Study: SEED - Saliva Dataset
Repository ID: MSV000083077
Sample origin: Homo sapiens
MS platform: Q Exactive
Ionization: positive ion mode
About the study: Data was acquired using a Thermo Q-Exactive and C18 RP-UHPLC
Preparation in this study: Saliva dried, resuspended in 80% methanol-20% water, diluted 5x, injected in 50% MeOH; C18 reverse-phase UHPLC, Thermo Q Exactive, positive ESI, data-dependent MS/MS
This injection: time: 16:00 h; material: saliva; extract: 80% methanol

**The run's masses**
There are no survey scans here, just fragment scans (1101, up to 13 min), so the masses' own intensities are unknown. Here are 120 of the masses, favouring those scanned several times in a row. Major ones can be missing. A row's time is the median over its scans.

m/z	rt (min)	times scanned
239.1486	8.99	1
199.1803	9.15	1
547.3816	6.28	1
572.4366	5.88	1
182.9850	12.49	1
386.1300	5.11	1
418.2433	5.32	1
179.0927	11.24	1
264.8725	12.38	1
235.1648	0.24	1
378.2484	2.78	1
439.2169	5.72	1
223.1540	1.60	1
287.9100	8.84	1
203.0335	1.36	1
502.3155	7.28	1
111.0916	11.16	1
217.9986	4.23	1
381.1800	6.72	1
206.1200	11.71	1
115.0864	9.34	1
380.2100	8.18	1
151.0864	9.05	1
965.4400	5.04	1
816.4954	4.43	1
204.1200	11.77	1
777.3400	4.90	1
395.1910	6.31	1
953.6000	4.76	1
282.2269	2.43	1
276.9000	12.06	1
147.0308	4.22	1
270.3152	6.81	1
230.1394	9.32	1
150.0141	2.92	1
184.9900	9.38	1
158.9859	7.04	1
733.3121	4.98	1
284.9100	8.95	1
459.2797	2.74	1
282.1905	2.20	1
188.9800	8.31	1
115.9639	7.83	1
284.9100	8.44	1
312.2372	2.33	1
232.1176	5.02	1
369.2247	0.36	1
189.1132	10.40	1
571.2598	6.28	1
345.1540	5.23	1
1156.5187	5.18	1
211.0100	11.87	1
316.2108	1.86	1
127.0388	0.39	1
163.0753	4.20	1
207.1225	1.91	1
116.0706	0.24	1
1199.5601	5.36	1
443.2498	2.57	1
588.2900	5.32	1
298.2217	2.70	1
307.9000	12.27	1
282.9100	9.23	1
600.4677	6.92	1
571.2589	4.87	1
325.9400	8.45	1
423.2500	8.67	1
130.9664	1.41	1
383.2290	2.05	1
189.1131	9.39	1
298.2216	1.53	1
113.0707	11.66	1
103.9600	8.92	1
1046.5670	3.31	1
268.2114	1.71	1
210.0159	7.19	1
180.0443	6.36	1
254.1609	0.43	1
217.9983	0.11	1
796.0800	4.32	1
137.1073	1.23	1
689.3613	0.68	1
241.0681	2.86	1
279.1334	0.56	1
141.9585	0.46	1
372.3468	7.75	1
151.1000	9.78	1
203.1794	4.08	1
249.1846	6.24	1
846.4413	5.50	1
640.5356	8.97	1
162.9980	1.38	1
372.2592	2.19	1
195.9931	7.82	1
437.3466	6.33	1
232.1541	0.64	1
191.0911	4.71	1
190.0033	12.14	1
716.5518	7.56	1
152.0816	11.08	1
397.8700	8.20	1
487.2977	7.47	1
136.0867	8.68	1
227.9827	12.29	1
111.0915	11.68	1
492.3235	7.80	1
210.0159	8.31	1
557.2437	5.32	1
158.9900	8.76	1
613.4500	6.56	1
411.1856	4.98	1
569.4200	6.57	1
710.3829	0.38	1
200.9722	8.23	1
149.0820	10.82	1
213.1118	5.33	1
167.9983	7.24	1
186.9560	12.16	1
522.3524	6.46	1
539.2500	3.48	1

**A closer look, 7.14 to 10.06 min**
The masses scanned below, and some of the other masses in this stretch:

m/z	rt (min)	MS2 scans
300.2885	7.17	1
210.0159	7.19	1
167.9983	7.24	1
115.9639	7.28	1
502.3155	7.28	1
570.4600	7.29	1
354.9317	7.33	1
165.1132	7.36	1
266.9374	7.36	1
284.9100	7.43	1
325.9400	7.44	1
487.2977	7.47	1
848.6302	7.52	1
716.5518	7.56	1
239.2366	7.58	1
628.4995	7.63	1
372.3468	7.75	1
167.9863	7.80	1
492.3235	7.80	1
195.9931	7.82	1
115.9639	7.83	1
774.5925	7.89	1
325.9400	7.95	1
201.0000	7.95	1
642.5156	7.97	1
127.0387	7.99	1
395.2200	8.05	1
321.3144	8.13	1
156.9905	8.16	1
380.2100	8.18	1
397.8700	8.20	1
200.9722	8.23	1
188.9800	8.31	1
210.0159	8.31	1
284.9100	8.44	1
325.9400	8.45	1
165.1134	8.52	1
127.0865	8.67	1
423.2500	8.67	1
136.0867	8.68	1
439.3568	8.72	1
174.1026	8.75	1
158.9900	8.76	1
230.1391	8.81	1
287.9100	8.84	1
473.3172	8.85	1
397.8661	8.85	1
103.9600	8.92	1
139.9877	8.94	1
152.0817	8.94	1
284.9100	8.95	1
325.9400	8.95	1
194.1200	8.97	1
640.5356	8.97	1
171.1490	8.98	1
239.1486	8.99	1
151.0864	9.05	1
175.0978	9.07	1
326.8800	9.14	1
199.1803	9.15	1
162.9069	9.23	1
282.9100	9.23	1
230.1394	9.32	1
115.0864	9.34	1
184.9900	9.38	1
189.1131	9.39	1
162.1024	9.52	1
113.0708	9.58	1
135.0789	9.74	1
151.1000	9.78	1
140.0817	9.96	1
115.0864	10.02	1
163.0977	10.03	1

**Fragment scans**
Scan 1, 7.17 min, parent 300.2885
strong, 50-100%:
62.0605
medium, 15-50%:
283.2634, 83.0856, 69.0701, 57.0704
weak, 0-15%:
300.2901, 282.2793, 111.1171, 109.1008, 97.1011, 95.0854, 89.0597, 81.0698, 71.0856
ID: Putatively Palmitoylethanolamide (C18H37NO2, [M+H]+): CCCCCCCCCCCCCCCC(=O)NCCO Lipid shorthand: NAE 16:0. Chain, branch and double-bond positions are not determined.
Assigned peaks:
- 57.0704 C4H9+
- 62.0605 C2H8NO+
- 69.0701 C5H9+
- 71.0856 C5H11+
- 81.0698 C6H9+
- 83.0856 C6H11+
- 95.0854 C7H11+
- 97.1011 C7H13+
- 109.1008 C8H13+
- 111.1171 C8H15+
- 282.2793 C18H36NO+ (loss of H2O)
- 283.2634 C18H35O2+ (loss of NH3)
- 300.2901 precursor

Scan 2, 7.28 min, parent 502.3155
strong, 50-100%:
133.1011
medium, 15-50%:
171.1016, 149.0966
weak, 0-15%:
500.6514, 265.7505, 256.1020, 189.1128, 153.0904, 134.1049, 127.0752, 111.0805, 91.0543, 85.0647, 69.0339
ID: C29H40O6, [M+NH4]+: C12OC(c3ccc(CCC)cc3)OC(CCC)C1OC(c1ccc(CCC)cc1)OC2C(O)CO or an isomer (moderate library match).
Assigned peaks:
- 85.0647 C5H9O+
- 91.0543 C7H7+
- 133.1011 C10H13+
- 149.0966 C10H13O+
- 153.0904 C9H13O2+
- 171.1016 C9H15O3+
- 189.1128 C9H17O4+

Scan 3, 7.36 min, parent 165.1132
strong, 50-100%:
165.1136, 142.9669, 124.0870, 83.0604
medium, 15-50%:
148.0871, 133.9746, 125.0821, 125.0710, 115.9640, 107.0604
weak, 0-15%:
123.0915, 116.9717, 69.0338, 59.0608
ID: Ion formula C8H13N4+; adduct and structure open.
Assigned peaks:
- 59.0608 C2H7N2+
- 83.0604 C4H7N2+ (loss of C4H6N2)
- 107.0604 C6H7N2+ (loss of C2H6N2)
- 123.0915 C7H11N2+ (loss of CH2N2)
- 124.0870 C6H10N3+ (loss of C2H3N)
- 125.0821 C5H9N4+ (loss of C3H4)
- 148.0871 C8H10N3+ (loss of NH3)
- 165.1136 precursor

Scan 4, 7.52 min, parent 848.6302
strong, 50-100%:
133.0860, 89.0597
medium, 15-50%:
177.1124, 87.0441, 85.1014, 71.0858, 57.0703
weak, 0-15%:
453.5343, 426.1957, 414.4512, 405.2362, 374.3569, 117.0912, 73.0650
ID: C42H90NO15+; most likely C42H86O15 as [M+NH4]+. No structure assigned.
Assigned peaks:
- 57.0703 C4H9+
- 71.0858 C5H11+
- 73.0650 C4H9O+
- 85.1014 C6H13+
- 87.0441 C4H7O2+
- 89.0597 C4H9O2+
- 117.0912 C6H13O2+
- 133.0860 C6H13O3+
- 177.1124 C8H17O4+
- 426.1957 C17H32NO11+

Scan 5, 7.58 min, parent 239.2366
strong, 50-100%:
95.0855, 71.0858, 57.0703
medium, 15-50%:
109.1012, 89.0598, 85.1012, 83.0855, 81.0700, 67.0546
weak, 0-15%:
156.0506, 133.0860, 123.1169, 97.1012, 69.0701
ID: Ion formula C16H31O+; adduct and structure open.
Assigned peaks:
- 57.0703 C4H9+
- 67.0546 C5H7+
- 69.0701 C5H9+
- 71.0858 C5H11+
- 81.0700 C6H9+
- 83.0855 C6H11+
- 85.1012 C6H13+
- 95.0855 C7H11+
- 97.1012 C7H13+
- 109.1012 C8H13+
- 123.1169 C9H15+

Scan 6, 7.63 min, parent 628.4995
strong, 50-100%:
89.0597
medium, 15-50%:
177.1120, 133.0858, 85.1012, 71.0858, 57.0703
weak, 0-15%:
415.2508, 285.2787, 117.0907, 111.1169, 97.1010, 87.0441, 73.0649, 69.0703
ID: Level 3: related to the [M+NH4]+ ion of Polidocanol, CCCCCCCCCCCCOCCOCCOCCOCCOCCOCCOCCOCCOCCO, with +C2H4 (+28.0313 Da). Likely C32H66O10, observed as [M+NH4]+. Likely change: C2H4 more (chain two carbons longer, or two methyls).
Assigned peaks:
- 57.0703 C4H9+
- 69.0703 C5H9+
- 71.0858 C5H11+
- 73.0649 C4H9O+
- 85.1012 C6H13+
- 87.0441 C4H7O2+
- 89.0597 C4H9O2+
- 97.1010 C7H13+
- 111.1169 C8H15+
- 117.0907 C6H13O2+
- 133.0858 C6H13O3+
- 177.1120 C8H17O4+
- 285.2787 C18H37O2+

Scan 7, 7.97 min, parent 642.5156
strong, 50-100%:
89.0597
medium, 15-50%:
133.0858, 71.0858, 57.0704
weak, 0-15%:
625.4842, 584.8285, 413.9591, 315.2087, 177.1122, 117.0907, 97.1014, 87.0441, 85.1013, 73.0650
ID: C33H72NO10+; most likely C33H68O10 as [M+NH4]+. No structure assigned.
Assigned peaks:
- 57.0704 C4H9+
- 71.0858 C5H11+
- 73.0650 C4H9O+
- 85.1013 C6H13+
- 89.0597 C4H9O2+
- 97.1014 C7H13+
- 133.0858 C6H13O3+
- 177.1122 C8H17O4+

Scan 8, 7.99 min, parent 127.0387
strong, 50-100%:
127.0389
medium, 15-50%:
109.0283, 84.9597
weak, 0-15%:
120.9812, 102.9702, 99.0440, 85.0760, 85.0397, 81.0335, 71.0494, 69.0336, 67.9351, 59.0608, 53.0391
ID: Ion formula C6H7O3+; adduct and structure open.
Assigned peaks:
- 53.0391 C4H5+ (loss of C2H2O3)
- 69.0336 C4H5O+ (loss of C2H2O2)
- 71.0494 C4H7O+ (loss of C2O2)
- 81.0335 C5H5O+ (loss of CH2O2)
- 99.0440 C5H7O2+ (loss of CO)
- 109.0283 C6H5O2+ (loss of H2O)
- 127.0389 precursor

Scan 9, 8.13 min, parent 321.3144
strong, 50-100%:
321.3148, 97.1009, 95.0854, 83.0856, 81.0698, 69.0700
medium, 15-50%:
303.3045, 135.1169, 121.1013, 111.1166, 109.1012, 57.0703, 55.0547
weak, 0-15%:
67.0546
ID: Ion formula C22H41O+; adduct and structure open.
Assigned peaks:
- 55.0547 C4H7+
- 57.0703 C4H9+
- 67.0546 C5H7+
- 69.0700 C5H9+
- 81.0698 C6H9+
- 83.0856 C6H11+
- 95.0854 C7H11+
- 97.1009 C7H13+
- 109.1012 C8H13+
- 111.1166 C8H15+
- 121.1013 C9H13+
- 135.1169 C10H15+
- 303.3045 C22H39+ (loss of H2O)
- 321.3148 precursor

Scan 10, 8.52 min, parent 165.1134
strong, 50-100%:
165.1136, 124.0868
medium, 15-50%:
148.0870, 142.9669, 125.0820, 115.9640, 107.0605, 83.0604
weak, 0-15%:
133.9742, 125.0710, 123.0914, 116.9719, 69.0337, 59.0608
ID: Ion formula C8H13N4+; adduct and structure open.
Assigned peaks:
- 59.0608 C2H7N2+
- 83.0604 C4H7N2+ (loss of C4H6N2)
- 107.0605 C6H7N2+ (loss of C2H6N2)
- 123.0914 C7H11N2+ (loss of CH2N2)
- 124.0868 C6H10N3+ (loss of C2H3N)
- 125.0820 C5H9N4+ (loss of C3H4)
- 148.0870 C8H10N3+ (loss of NH3)
- 165.1136 precursor

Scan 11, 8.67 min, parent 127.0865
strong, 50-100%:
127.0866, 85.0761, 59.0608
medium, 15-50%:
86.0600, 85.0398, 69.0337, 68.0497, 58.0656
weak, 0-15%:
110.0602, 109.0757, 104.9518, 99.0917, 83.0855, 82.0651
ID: Ion formula C6H11N2O+; adduct and structure open.
Assigned peaks:
- 58.0656 C3H8N+ (loss of C3H3NO)
- 59.0608 C2H7N2+ (loss of C4H4O)
- 68.0497 C4H6N+ (loss of C2H5NO)
- 69.0337 C4H5O+ (loss of C2H6N2)
- 82.0651 C5H8N+ (loss of CH3NO)
- 85.0398 C3H5N2O+ (loss of C3H6)
- 85.0761 C4H9N2+ (loss of C2H2O)
- 86.0600 C4H8NO+ (loss of C2H3N)
- 99.0917 C5H11N2+ (loss of CO)
- 109.0757 C6H9N2+ (loss of H2O)
- 110.0602 C6H8NO+ (loss of NH3)
- 127.0866 precursor

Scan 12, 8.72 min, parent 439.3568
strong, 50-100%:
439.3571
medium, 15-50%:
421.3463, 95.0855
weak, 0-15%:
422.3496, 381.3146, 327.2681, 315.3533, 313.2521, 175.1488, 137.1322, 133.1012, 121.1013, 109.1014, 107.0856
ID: Ion formula C30H47O2+; adduct and structure open.
Assigned peaks:
- 95.0855 C7H11+
- 107.0856 C8H11+
- 109.1014 C8H13+
- 121.1013 C9H13+
- 133.1012 C10H13+
- 137.1322 C10H17+
- 175.1488 C13H19+
- 313.2521 C22H33O+
- 327.2681 C23H35O+
- 381.3146 C27H41O+ (loss of C3H6O)
- 421.3463 C30H45O+ (loss of H2O)
- 439.3571 precursor

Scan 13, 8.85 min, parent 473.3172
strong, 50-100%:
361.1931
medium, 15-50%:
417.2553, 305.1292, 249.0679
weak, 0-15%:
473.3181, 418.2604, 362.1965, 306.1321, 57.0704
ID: C29H46O3P+; most likely C29H45O3P as [M+H]+. No structure assigned.
Assigned peaks:
- 57.0704 C4H9+
- 249.0679 C13H14O3P+
- 305.1292 C17H22O3P+
- 361.1931 C21H30O3P+
- 417.2553 C25H38O3P+ (loss of C4H8)
- 473.3181 precursor
Ranked candidates for C29H45O3P [M+H]+:
- CC(C)(C)c1ccc(OP(C)(=O)Oc2ccc(C(C)(C)C)cc2C(C)(C)C)c(C(C)(C)C)c1 0.25
- bis(2,4-ditert-butylphenyl) methyl phosphite, COP(Oc1ccc(C(C)(C)C)cc1C(C)(C)C)Oc1ccc(C(C)(C)C)cc1C(C)(C)C 0.14
- Cc1cc(C(C)(C)C)c(OP(O)Oc2ccc(C(C)(C)C)cc2C(C)(C)C)c(C(C)(C)C)c1 0.11
- something else 0.50

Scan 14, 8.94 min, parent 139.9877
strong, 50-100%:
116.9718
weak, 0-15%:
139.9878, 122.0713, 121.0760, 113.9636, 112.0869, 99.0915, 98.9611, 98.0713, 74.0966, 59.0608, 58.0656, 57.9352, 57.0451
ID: Reads as nickel adduct ion (NiC4H6N2+).

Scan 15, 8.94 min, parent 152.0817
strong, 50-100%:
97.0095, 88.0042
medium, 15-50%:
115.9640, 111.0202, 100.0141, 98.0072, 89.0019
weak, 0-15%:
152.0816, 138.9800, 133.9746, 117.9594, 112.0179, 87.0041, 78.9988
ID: Ion formula C7H10N3O+; adduct and structure open. A better scan would help confirm this. Much of the strong signal is not assigned to this ion.

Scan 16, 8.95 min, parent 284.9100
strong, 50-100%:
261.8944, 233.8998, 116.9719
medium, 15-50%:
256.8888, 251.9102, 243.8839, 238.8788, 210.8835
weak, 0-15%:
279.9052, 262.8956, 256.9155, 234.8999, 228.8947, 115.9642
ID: Reads as inorganic or metal-containing ion.

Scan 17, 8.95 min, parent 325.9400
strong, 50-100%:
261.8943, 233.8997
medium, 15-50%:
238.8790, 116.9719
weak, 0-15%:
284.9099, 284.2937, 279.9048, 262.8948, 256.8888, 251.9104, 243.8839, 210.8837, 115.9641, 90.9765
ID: Reads as inorganic or metal-containing ion.

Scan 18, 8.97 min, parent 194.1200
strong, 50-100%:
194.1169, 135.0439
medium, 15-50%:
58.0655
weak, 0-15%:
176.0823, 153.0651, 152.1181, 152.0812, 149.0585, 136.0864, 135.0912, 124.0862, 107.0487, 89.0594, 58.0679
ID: C11H16NO2+; most likely C11H15NO2 as [M+H]+. No structure assigned.
Assigned peaks:
- 58.0655 C3H8N+
- 135.0439 C8H7O2+ (loss of C3H9N)
- 194.1169 precursor

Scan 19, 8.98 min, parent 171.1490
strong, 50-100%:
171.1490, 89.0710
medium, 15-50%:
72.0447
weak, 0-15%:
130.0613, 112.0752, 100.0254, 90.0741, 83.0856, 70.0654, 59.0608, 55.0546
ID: C9H19N2O+; most likely C9H18N2O as [M+H]+. No structure assigned.
Assigned peaks:
- 55.0546 C4H7+
- 59.0608 C2H7N2+
- 70.0654 C4H8N+
- 72.0447 C3H6NO+ (loss of C6H13N)
- 83.0856 C6H11+ (loss of C3H8N2O)
- 89.0710 C3H9N2O+ (loss of C6H10)
- 112.0752 C6H10NO+ (loss of C3H9N)
- 171.1490 precursor
Ranked candidates for C9H18N2O [M+H]+:
- 3-Cyclohexyl-1,1-dimethylurea, CN(C)C(=O)NC1CCCCC1 0.22
- something else 0.78

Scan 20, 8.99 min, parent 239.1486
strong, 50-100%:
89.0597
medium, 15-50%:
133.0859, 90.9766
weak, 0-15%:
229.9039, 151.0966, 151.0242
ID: Likely pentaethylene glycol, OCCOCCOCCOCCOCCO (C10H22O6, [M+H]+). Class: Organooxygen compounds.
Assigned peaks:
- 89.0597 C4H9O2+
- 133.0859 C6H13O3+
- 151.0966 C6H15O4+ (loss of C4H8O2)
Ranked candidates for C10H22O6 [M+H]+:
- pentaethylene glycol, OCCOCCOCCOCCOCCO 0.88
- something else 0.12

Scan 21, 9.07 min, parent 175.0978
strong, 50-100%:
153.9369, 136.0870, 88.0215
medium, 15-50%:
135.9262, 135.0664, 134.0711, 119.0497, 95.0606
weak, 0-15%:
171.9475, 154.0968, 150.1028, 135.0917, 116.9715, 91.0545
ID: Ion formula probably C9H11N4+. A better scan would help confirm this. Much of the strong signal is not assigned to this ion.

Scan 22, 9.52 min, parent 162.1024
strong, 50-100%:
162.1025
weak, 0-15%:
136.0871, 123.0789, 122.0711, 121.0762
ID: Ion formula C9H12N3+; adduct and structure open.
Assigned peaks:
- 121.0762 C7H9N2+ (loss of C2H3N)
- 122.0711 C6H8N3+ (loss of C3H4)
- 123.0789 C6H9N3+•
- 136.0871 C7H10N3+ (loss of C2H2)
- 162.1025 precursor

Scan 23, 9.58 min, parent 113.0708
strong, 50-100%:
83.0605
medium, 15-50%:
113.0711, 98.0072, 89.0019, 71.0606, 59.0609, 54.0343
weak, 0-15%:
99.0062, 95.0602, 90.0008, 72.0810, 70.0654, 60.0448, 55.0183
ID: Ion formula C5H9N2O+; adduct and structure open.
Assigned peaks:
- 54.0343 C3H4N+ (loss of C2H5NO)
- 59.0609 C2H7N2+ (loss of C3H2O)
- 70.0654 C4H8N+ (loss of HNCO)
- 71.0606 C3H7N2+ (loss of C2H2O)
- 83.0605 C4H7N2+ (loss of CH2O)
- 95.0602 C5H7N2+ (loss of H2O)
- 113.0711 precursor
Ranked candidates for C5H8N2O [M+H]+:
- 2H-pyrimidin-1-ylmethanol, OCN1C=CC=NC1 0.22
- N#CCCN1COC1 (in silico) 0.03
- something else 0.75

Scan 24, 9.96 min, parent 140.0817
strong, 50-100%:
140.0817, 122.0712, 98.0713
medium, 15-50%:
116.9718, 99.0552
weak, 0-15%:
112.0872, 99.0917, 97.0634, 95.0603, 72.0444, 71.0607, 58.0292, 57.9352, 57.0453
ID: Ion formula C6H10N3O+; adduct and structure open.
Assigned peaks:
- 58.0292 C2H4NO+ (loss of C4H6N2)
- 98.0713 C4H8N3+ (loss of C2H2O)
- 99.0552 C4H7N2O+ (loss of C2H3N)
- 112.0872 C5H10N3+ (loss of CO)
- 122.0712 C6H8N3+ (loss of H2O)
- 140.0817 precursor

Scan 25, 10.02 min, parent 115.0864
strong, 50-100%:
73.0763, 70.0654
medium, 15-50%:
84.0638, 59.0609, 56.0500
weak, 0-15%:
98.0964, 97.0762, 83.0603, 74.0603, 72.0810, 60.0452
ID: C5H11N2O+; most likely C5H10N2O as [M+H]+. No structure assigned.
Assigned peaks:
- 56.0500 C3H6N+ (loss of C2H5NO)
- 59.0609 C2H7N2+ (loss of C3H4O)
- 60.0452 C2H6NO+ (loss of C3H5N)
- 70.0654 C4H8N+ (loss of CH3NO)
- 72.0810 C4H10N+ (loss of HNCO)
- 73.0763 C3H9N2+ (loss of C2H2O)
- 74.0603 C3H8NO+ (loss of C2H3N)
- 83.0603 C4H7N2+ (loss of CH4O)
- 97.0762 C5H9N2+ (loss of H2O)
Ranked candidates for C5H10N2O [M+H]+:
- N-ethanimidoyl-N-methylacetamide, CC(=N)N(C)C(C)=O 0.10
- something else 0.90

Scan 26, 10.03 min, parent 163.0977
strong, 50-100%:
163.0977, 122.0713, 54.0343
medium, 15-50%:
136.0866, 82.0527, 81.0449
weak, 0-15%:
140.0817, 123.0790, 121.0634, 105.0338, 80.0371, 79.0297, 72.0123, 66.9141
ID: Ion formula C8H11N4+; adduct and structure open.
Assigned peaks:
- 54.0343 C3H4N+
- 79.0297 C4H3N2+ (loss of C4H8N2)
- 81.0449 C4H5N2+ (loss of C4H6N2)
- 122.0713 C6H8N3+ (loss of C2H3N)
- 123.0790 C6H9N3+•
- 136.0866 C7H10N3+ (loss of HCN)
- 163.0977 precursor

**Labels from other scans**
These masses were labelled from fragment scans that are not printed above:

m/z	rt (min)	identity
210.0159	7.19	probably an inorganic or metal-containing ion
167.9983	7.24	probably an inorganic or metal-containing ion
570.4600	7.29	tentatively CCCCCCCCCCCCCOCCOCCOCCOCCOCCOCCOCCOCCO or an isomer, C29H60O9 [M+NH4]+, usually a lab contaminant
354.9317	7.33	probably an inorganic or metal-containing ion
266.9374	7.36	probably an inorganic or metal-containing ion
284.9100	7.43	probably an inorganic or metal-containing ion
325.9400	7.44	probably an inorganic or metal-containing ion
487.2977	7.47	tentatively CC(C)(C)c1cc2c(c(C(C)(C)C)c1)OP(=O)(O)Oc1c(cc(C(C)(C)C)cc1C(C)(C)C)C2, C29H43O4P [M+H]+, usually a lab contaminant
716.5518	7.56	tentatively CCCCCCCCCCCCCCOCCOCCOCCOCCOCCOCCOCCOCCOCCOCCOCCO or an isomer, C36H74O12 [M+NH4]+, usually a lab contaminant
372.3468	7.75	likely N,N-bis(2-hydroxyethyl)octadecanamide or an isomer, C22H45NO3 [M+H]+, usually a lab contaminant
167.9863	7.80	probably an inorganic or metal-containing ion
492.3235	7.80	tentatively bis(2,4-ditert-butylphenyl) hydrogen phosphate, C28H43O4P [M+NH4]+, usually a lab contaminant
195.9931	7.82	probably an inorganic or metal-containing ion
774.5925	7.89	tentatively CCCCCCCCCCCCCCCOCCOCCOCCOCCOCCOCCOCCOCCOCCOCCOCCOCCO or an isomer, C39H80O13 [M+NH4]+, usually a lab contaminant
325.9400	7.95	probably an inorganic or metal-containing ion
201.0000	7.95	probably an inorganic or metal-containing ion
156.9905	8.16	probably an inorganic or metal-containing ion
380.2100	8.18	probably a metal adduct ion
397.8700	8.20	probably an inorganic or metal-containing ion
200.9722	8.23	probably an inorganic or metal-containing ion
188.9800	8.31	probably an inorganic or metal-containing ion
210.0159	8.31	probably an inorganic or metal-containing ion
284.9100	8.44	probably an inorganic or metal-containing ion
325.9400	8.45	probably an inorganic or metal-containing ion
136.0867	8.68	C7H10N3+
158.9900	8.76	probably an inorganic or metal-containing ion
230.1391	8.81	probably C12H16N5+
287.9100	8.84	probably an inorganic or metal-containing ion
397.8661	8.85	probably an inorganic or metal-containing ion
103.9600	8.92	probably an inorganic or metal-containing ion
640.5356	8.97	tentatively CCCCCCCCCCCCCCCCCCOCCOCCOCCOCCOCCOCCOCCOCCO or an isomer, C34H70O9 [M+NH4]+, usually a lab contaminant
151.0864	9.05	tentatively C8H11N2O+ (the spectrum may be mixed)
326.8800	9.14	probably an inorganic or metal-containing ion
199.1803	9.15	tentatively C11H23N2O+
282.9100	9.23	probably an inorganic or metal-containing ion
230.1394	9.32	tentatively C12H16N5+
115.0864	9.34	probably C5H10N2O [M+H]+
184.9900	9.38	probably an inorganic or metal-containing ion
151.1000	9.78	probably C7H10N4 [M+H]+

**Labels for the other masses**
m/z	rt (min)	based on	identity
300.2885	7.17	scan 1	putatively Palmitoylethanolamide or an isomer, C18H37NO2 [M+H]+
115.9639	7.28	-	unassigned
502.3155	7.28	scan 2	tentatively CCCc1ccc(C2OC(C(O)CO)C3OC(c4ccc(CCC)cc4)OC(CCC)C3O2)cc1 or an isomer, C29H40O6 [M+NH4]+
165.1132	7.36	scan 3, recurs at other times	C8H13N4+ (perhaps background, or a peak's tail)
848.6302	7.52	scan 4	probably C42H86O15 [M+NH4]+
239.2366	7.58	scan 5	C16H31O+
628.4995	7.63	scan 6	probably C32H66O10 [M+NH4]+
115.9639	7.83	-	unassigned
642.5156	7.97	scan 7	probably C33H68O10 [M+NH4]+, in a PEG-type series, so probably a contaminant
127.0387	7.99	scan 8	C6H7O3+
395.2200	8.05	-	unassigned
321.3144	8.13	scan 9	C22H41O+
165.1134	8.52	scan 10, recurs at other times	C8H13N4+ (perhaps background, or a peak's tail)
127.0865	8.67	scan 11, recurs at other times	C6H11N2O+ (perhaps background, or a peak's tail)
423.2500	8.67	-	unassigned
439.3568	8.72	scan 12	C30H47O2+
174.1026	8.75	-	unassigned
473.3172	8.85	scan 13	probably C29H45O3P [M+H]+
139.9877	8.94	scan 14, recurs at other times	probably a nickel adduct ion (perhaps background, or a peak's tail)
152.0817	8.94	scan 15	probably C7H10N3O+ (the spectrum may be mixed)
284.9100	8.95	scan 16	probably an inorganic or metal-containing ion
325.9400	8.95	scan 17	probably an inorganic or metal-containing ion
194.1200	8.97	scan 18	probably C11H15NO2 [M+H]+
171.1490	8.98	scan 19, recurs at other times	probably C9H18N2O [M+H]+ (perhaps background, or a peak's tail)
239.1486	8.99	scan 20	likely pentaethylene glycol, C10H22O6 [M+H]+, usually a lab contaminant
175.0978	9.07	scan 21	tentatively C9H11N4+ (the spectrum may be mixed)
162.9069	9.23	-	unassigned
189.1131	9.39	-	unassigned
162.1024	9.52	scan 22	C9H12N3+
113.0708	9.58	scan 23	C5H9N2O+
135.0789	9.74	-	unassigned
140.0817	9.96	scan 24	C6H10N3O+
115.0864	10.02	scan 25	probably C5H10N2O [M+H]+
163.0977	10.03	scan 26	C8H11N4+